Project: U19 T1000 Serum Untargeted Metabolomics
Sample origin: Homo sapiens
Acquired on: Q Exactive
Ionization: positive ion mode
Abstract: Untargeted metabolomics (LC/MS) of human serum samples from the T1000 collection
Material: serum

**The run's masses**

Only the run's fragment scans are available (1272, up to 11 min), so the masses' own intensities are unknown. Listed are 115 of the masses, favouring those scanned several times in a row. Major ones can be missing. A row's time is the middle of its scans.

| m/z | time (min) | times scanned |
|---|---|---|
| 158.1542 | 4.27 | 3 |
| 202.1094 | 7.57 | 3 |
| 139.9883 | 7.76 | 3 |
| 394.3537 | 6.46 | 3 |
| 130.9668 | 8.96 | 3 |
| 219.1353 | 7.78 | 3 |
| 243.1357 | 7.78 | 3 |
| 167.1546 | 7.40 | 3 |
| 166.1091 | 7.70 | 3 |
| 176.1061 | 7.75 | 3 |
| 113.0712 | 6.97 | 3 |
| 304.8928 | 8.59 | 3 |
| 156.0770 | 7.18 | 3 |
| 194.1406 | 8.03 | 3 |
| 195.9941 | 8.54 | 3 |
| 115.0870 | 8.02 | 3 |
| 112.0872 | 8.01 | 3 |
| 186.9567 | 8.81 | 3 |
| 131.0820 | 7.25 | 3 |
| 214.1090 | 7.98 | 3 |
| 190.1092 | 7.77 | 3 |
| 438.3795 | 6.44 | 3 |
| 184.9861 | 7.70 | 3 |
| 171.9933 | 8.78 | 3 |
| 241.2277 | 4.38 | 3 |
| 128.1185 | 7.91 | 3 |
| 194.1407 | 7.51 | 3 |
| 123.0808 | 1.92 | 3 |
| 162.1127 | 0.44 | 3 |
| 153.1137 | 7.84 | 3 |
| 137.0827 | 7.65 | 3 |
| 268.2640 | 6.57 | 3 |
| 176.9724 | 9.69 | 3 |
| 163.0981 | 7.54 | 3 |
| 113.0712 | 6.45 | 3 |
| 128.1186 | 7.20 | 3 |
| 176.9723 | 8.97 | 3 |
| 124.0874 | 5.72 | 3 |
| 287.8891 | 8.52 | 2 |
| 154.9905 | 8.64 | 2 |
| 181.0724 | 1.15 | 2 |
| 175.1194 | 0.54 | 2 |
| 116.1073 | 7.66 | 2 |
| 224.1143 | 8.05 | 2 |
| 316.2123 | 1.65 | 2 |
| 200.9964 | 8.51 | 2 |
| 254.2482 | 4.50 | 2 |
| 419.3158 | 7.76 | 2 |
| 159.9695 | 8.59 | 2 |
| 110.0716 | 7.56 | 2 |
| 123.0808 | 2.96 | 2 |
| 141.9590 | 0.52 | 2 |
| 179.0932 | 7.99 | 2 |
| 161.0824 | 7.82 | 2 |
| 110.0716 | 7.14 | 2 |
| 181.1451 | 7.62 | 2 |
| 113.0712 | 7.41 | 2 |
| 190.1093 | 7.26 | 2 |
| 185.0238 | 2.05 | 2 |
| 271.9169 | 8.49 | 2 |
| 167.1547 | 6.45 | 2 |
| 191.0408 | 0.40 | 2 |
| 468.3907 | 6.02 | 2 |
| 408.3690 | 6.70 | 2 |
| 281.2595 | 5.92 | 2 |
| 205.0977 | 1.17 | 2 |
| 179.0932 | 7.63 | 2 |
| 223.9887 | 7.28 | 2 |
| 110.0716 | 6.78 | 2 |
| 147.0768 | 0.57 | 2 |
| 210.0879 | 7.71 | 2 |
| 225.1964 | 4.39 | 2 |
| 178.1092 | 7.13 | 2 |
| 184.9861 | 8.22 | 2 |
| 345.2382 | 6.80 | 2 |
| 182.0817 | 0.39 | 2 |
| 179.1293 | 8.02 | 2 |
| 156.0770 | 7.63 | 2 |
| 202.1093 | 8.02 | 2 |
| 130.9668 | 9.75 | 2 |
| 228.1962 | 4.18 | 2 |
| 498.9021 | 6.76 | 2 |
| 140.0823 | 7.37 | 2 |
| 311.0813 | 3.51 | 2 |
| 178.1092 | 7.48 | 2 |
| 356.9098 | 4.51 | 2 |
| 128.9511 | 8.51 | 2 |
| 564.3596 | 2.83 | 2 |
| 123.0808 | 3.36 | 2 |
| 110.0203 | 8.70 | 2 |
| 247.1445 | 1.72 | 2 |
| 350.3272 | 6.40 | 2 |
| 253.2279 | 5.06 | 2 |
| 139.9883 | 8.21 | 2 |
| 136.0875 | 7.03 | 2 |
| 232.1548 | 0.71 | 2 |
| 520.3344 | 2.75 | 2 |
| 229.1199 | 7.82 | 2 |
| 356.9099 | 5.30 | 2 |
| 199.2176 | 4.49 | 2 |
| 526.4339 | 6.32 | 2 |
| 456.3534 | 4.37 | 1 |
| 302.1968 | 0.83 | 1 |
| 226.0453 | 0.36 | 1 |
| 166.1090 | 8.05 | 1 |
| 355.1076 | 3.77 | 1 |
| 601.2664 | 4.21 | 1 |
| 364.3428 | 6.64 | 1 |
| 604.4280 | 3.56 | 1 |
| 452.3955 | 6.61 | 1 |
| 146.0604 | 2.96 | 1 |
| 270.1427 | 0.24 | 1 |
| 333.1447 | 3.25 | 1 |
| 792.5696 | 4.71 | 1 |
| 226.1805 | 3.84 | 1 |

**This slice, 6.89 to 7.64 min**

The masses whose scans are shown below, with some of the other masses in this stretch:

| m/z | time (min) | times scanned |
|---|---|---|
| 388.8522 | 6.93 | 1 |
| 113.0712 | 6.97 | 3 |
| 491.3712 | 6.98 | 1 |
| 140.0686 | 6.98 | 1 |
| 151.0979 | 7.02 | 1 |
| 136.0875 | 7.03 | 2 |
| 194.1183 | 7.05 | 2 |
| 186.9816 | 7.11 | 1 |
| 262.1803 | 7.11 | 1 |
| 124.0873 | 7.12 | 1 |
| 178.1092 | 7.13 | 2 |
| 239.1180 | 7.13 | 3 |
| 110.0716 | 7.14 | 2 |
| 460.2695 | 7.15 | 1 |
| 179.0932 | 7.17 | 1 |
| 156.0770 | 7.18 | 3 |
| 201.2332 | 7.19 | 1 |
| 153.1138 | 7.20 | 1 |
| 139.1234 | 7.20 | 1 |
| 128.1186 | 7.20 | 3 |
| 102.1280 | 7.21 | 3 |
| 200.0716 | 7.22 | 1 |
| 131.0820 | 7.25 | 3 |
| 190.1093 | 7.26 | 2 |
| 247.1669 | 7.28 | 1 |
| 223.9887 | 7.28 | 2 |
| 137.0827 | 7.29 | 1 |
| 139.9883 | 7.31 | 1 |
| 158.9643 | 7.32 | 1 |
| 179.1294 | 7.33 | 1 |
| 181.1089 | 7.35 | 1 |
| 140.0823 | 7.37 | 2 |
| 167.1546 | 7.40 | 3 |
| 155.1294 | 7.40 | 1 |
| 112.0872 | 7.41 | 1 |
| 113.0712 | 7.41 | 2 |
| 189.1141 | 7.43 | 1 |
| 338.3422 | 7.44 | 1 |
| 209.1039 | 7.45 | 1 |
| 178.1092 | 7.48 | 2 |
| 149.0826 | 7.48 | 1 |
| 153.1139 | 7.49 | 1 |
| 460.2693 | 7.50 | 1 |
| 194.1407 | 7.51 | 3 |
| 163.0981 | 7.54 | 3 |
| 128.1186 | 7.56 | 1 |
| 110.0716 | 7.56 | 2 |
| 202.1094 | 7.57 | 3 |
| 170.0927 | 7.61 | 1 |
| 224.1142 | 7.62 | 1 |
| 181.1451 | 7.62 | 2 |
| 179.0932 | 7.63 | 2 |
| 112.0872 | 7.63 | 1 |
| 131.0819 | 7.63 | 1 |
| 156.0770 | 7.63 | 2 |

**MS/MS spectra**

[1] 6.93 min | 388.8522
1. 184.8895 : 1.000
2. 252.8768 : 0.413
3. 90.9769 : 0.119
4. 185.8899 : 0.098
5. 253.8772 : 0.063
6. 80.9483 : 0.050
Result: Reads as inorganic or metal-containing ion.

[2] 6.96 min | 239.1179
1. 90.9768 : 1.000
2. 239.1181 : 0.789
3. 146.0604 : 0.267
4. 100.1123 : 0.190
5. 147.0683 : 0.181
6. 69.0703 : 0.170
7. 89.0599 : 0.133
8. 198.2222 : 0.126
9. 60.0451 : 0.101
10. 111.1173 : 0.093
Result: Tentative composition C15H15N2O+. This spectrum alone may not be enough to confirm it.

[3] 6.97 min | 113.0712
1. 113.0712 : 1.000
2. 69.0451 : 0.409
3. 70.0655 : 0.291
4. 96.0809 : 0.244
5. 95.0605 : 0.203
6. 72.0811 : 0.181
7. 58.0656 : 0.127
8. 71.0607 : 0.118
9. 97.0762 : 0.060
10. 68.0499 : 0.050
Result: C5H9N2O+; most likely C5H8N2O as [M+H]+. No structure assigned.
Annotated peaks: 58.0656 C3H8N+; 68.0499 C4H6N+; 69.0451 C3H5N2+; 70.0655 C4H8N+; 71.0607 C3H7N2+; 95.0605 C5H7N2+; 113.0712 C5H9N2O+ (precursor)
Candidates for C5H8N2O [M+H]+, with the chance of each: OCCn1ccnc1: 0.23; something else: 0.77

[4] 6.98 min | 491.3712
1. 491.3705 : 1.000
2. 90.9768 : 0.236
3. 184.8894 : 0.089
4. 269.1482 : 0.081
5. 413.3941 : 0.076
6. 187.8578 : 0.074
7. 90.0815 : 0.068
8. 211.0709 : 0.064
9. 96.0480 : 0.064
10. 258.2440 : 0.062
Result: Not annotated.

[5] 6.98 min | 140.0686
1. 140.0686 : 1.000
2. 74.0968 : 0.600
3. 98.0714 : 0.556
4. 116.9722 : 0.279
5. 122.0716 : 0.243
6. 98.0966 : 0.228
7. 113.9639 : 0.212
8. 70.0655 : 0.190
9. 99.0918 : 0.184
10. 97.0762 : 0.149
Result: Small ions: 98.0714 C4H8N3+, 70.0655 C4H8N+. Commonly read as 70.0655 (proline immonium), though other structures fit.

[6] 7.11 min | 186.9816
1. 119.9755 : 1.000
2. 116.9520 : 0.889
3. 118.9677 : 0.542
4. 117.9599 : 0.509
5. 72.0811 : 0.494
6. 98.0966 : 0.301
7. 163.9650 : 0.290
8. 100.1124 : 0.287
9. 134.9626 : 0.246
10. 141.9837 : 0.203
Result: Reads as inorganic or metal-containing ion.

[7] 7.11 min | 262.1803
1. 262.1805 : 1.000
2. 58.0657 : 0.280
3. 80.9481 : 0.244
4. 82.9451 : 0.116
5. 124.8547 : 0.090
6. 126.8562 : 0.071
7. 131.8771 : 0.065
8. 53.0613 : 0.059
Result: Tentative composition C16H24NO2+.

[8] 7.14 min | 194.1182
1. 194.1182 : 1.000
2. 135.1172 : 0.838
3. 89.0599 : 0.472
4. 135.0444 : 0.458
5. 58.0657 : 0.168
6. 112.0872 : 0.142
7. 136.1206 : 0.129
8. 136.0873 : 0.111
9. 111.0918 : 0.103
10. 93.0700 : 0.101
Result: Tentative composition C11H16NO2+. A better scan would help confirm this.
Annotated peaks: 58.0657 C3H8N+; 93.0700 C7H9+; 135.0444 C8H7O2+; 135.1172 C10H15+; 194.1182 C11H16NO2+ (precursor)
Candidates, with the chance of each: (3-carboxyphenyl)methyl-trimethylazanium, C[N+](C)(C)Cc1cccc(C(=O)O)c1 as [M]+: 0.24; (4-carboxyphenyl)methyl-trimethylazanium, C[N+](C)(C)Cc1ccc(C(=O)O)cc1 as [M]+: 0.13; 1,3-Benzodioxolylbutanamine, CCC(N)Cc1ccc2c(c1)OCO2 as [M+H]+: 0.05; something else: 0.58

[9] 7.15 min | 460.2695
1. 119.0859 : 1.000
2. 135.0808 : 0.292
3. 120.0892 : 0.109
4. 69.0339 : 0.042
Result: Tentative composition C26H38NO6+. A better scan would help confirm this.
Annotated peaks: 69.0339 C4H5O+; 119.0859 C9H11+; 135.0808 C9H11O+

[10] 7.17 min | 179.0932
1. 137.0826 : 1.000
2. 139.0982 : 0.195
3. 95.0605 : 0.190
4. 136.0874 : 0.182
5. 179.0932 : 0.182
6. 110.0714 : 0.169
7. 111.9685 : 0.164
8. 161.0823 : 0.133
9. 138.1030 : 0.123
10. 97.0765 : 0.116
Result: C8H11N4O+; most likely C8H10N4O as [M+H]+. No structure assigned.
Annotated peaks: 95.0605 C5H7N2+; 97.0765 C5H9N2+; 110.0714 C5H8N3+; 136.0874 C7H10N3+; 137.0826 C6H9N4+; 161.0823 C8H9N4+; 179.0932 C8H11N4O+ (precursor)

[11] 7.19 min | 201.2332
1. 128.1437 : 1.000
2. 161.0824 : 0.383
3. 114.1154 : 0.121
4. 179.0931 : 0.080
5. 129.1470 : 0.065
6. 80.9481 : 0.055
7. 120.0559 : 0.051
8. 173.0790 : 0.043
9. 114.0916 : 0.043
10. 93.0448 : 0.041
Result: C12H29N2+; most likely C12H28N2 as [M+H]+. No structure assigned. Class: Organonitrogen compounds.
Annotated peaks: 128.1437 C8H18N+
Candidates for C12H28N2 [M+H]+, with the chance of each: N,N,N',N'-tetraethylbutane-1,4-diamine, CCN(CC)CCCCN(CC)CC: 0.20; something else: 0.80

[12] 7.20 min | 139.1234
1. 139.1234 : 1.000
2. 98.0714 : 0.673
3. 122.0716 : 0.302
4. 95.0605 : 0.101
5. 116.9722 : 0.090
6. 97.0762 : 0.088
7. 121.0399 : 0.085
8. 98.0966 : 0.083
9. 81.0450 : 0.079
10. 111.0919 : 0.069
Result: Tentative composition C8H15N2+. This spectrum alone may not be enough to confirm it.

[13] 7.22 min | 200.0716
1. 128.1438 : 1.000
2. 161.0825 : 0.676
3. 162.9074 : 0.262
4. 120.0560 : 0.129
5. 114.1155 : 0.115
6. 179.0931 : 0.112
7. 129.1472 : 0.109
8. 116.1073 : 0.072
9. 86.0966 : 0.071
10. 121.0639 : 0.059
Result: Small ions: 120.0560 C6H6N3+.

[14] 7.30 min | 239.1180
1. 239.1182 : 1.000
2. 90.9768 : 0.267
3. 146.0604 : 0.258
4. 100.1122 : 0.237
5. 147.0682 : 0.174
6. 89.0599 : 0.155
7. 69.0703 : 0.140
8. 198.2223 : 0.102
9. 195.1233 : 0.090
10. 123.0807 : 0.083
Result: Tentative composition C15H15N2O+. A better scan would help confirm this.

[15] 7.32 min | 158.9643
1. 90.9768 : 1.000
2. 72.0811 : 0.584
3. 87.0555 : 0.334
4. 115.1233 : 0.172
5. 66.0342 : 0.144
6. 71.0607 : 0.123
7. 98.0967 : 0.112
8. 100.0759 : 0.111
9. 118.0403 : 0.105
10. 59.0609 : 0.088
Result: No annotation.

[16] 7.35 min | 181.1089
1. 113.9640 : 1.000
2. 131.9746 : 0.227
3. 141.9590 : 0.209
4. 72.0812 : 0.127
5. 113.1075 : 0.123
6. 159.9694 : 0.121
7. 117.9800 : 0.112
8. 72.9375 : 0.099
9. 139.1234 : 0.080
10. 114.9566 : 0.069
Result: Tentative composition C8H13N4O+. Another ion of the same compound would help confirm this. Much of the strong signal is not assigned to this ion.

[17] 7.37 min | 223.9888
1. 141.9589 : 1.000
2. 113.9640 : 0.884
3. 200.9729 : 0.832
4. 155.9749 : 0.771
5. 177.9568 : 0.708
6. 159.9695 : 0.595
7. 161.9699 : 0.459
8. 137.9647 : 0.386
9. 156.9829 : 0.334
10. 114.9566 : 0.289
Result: Reads as inorganic or metal-containing ion.

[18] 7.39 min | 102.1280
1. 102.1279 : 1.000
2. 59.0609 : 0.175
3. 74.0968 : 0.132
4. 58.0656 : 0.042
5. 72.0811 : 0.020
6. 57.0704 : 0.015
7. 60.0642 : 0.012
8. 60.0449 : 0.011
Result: The ion is C6H16N+. Class: Organonitrogen compounds.
Annotated peaks: 57.0704 C4H9+; 58.0656 C3H8N+; 72.0811 C4H10N+; 74.0968 C4H12N+; 102.1279 C6H16N+ (precursor)

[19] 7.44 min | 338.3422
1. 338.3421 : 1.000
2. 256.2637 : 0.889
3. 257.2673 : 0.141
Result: The ion is C22H44NO+. A better scan would help confirm this.
Annotated peaks: 256.2637 C16H34NO+; 338.3421 C22H44NO+ (precursor)
Candidates for C22H43NO [M+H]+, with the chance of each: N-cyclohexylhexadecanamide, CCCCCCCCCCCCCCCC(=O)NC1CCCCC1: 0.25; something else: 0.75

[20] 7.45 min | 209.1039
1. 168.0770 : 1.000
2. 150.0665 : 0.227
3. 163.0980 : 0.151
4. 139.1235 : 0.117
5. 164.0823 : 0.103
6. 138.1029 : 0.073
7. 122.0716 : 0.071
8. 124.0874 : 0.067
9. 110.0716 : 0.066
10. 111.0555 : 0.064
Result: Tentative composition C9H13N4O2+.
Annotated peaks: 110.0716 C5H8N3+; 111.0555 C5H7N2O+; 122.0716 C6H8N3+; 124.0874 C6H10N3+; 138.1029 C7H12N3+; 150.0665 C7H8N3O+; 163.0980 C8H11N4+; 164.0823 C8H10N3O+; 168.0770 C7H10N3O2+

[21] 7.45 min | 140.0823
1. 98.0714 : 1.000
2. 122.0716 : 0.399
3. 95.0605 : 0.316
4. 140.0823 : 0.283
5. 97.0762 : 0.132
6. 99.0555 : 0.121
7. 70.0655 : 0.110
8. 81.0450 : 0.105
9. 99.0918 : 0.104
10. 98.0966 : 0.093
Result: C6H10N3O+; most likely C6H9N3O as [M+H]+. No structure assigned.
Annotated peaks: 70.0655 C4H8N+; 81.0450 C4H5N2+; 95.0605 C5H7N2+; 97.0762 C5H9N2+; 98.0714 C4H8N3+; 99.0555 C4H7N2O+; 122.0716 C6H8N3+; 140.0823 C6H10N3O+ (precursor)

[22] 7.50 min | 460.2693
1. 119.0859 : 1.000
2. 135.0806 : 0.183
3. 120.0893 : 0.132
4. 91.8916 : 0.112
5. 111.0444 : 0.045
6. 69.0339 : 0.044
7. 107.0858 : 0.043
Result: Tentative composition C26H38NO6+. A better scan would help confirm this.
Annotated peaks: 69.0339 C4H5O+; 107.0858 C8H11+; 111.0444 C6H7O2+; 119.0859 C9H11+; 135.0806 C9H11O+

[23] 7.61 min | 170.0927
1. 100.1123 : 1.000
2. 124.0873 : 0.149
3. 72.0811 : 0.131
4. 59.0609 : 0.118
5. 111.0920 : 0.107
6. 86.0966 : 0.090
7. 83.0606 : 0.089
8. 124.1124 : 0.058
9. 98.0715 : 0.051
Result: C7H12N3O2+; most likely C7H11N3O2 as [M+H]+. No structure assigned. Much of the strong signal is not assigned to this ion.

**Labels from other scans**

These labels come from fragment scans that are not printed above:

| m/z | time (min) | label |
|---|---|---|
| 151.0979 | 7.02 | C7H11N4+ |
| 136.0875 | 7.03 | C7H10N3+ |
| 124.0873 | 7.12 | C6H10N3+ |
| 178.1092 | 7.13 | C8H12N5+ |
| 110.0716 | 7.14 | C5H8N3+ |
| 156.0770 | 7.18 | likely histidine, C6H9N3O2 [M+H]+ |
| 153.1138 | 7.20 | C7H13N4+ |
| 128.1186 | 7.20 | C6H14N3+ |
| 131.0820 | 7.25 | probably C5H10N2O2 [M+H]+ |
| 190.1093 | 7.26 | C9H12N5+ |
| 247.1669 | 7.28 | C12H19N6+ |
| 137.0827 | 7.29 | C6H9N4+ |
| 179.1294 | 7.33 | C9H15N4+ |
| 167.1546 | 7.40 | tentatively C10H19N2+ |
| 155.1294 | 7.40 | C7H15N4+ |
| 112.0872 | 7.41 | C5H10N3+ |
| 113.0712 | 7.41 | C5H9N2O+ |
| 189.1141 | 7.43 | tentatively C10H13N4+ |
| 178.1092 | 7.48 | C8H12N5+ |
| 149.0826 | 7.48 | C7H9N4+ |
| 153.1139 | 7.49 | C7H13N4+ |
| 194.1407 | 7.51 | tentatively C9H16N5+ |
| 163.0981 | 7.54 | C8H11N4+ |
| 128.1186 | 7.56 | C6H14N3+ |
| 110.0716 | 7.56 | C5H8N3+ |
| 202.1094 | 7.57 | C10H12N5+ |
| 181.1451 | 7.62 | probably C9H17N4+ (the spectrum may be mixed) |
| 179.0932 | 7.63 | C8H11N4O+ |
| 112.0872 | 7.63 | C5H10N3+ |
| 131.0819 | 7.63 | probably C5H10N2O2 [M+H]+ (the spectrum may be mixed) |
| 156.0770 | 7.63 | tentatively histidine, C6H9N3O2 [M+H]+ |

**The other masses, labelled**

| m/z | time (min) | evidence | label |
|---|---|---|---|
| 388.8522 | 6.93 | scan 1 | probably an inorganic or metal-containing ion |
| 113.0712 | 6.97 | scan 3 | probably C5H8N2O [M+H]+ |
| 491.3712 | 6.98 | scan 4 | no label |
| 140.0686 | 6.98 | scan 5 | no label |
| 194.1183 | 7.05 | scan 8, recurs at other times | tentatively C11H16NO2+ (perhaps background, or a peak's tail) |
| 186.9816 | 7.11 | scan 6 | probably an inorganic or metal-containing ion |
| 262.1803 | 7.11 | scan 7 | tentatively C16H24NO2+ |
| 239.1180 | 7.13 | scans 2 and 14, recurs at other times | tentatively C15H15N2O+ (perhaps background, or a peak's tail) |
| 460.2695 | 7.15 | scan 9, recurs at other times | tentatively C26H38NO6+ (perhaps background, or a peak's tail) |
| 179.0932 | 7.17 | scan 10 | probably C8H10N4O [M+H]+ |
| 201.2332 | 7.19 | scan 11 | probably C12H28N2 [M+H]+ |
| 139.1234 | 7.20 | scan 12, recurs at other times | tentatively C8H15N2+ (perhaps background, or a peak's tail) |
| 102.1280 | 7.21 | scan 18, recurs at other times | C6H16N+ (perhaps background, or a peak's tail) |
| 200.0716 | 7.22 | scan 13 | no label |
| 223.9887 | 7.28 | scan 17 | probably an inorganic or metal-containing ion |
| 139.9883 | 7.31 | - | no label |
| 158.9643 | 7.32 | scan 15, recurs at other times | no label (perhaps background, or a peak's tail) |
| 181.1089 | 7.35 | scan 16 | tentatively C8H13N4O+ (the spectrum may be mixed) |
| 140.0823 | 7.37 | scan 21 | probably C6H9N3O [M+H]+ |
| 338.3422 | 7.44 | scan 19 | probably C22H44NO+ |
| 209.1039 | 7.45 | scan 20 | tentatively C9H13N4O2+ |
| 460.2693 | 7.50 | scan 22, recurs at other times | tentatively C26H38NO6+ (perhaps background, or a peak's tail) |
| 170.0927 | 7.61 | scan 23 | probably C7H11N3O2 [M+H]+ (the spectrum may be mixed) |
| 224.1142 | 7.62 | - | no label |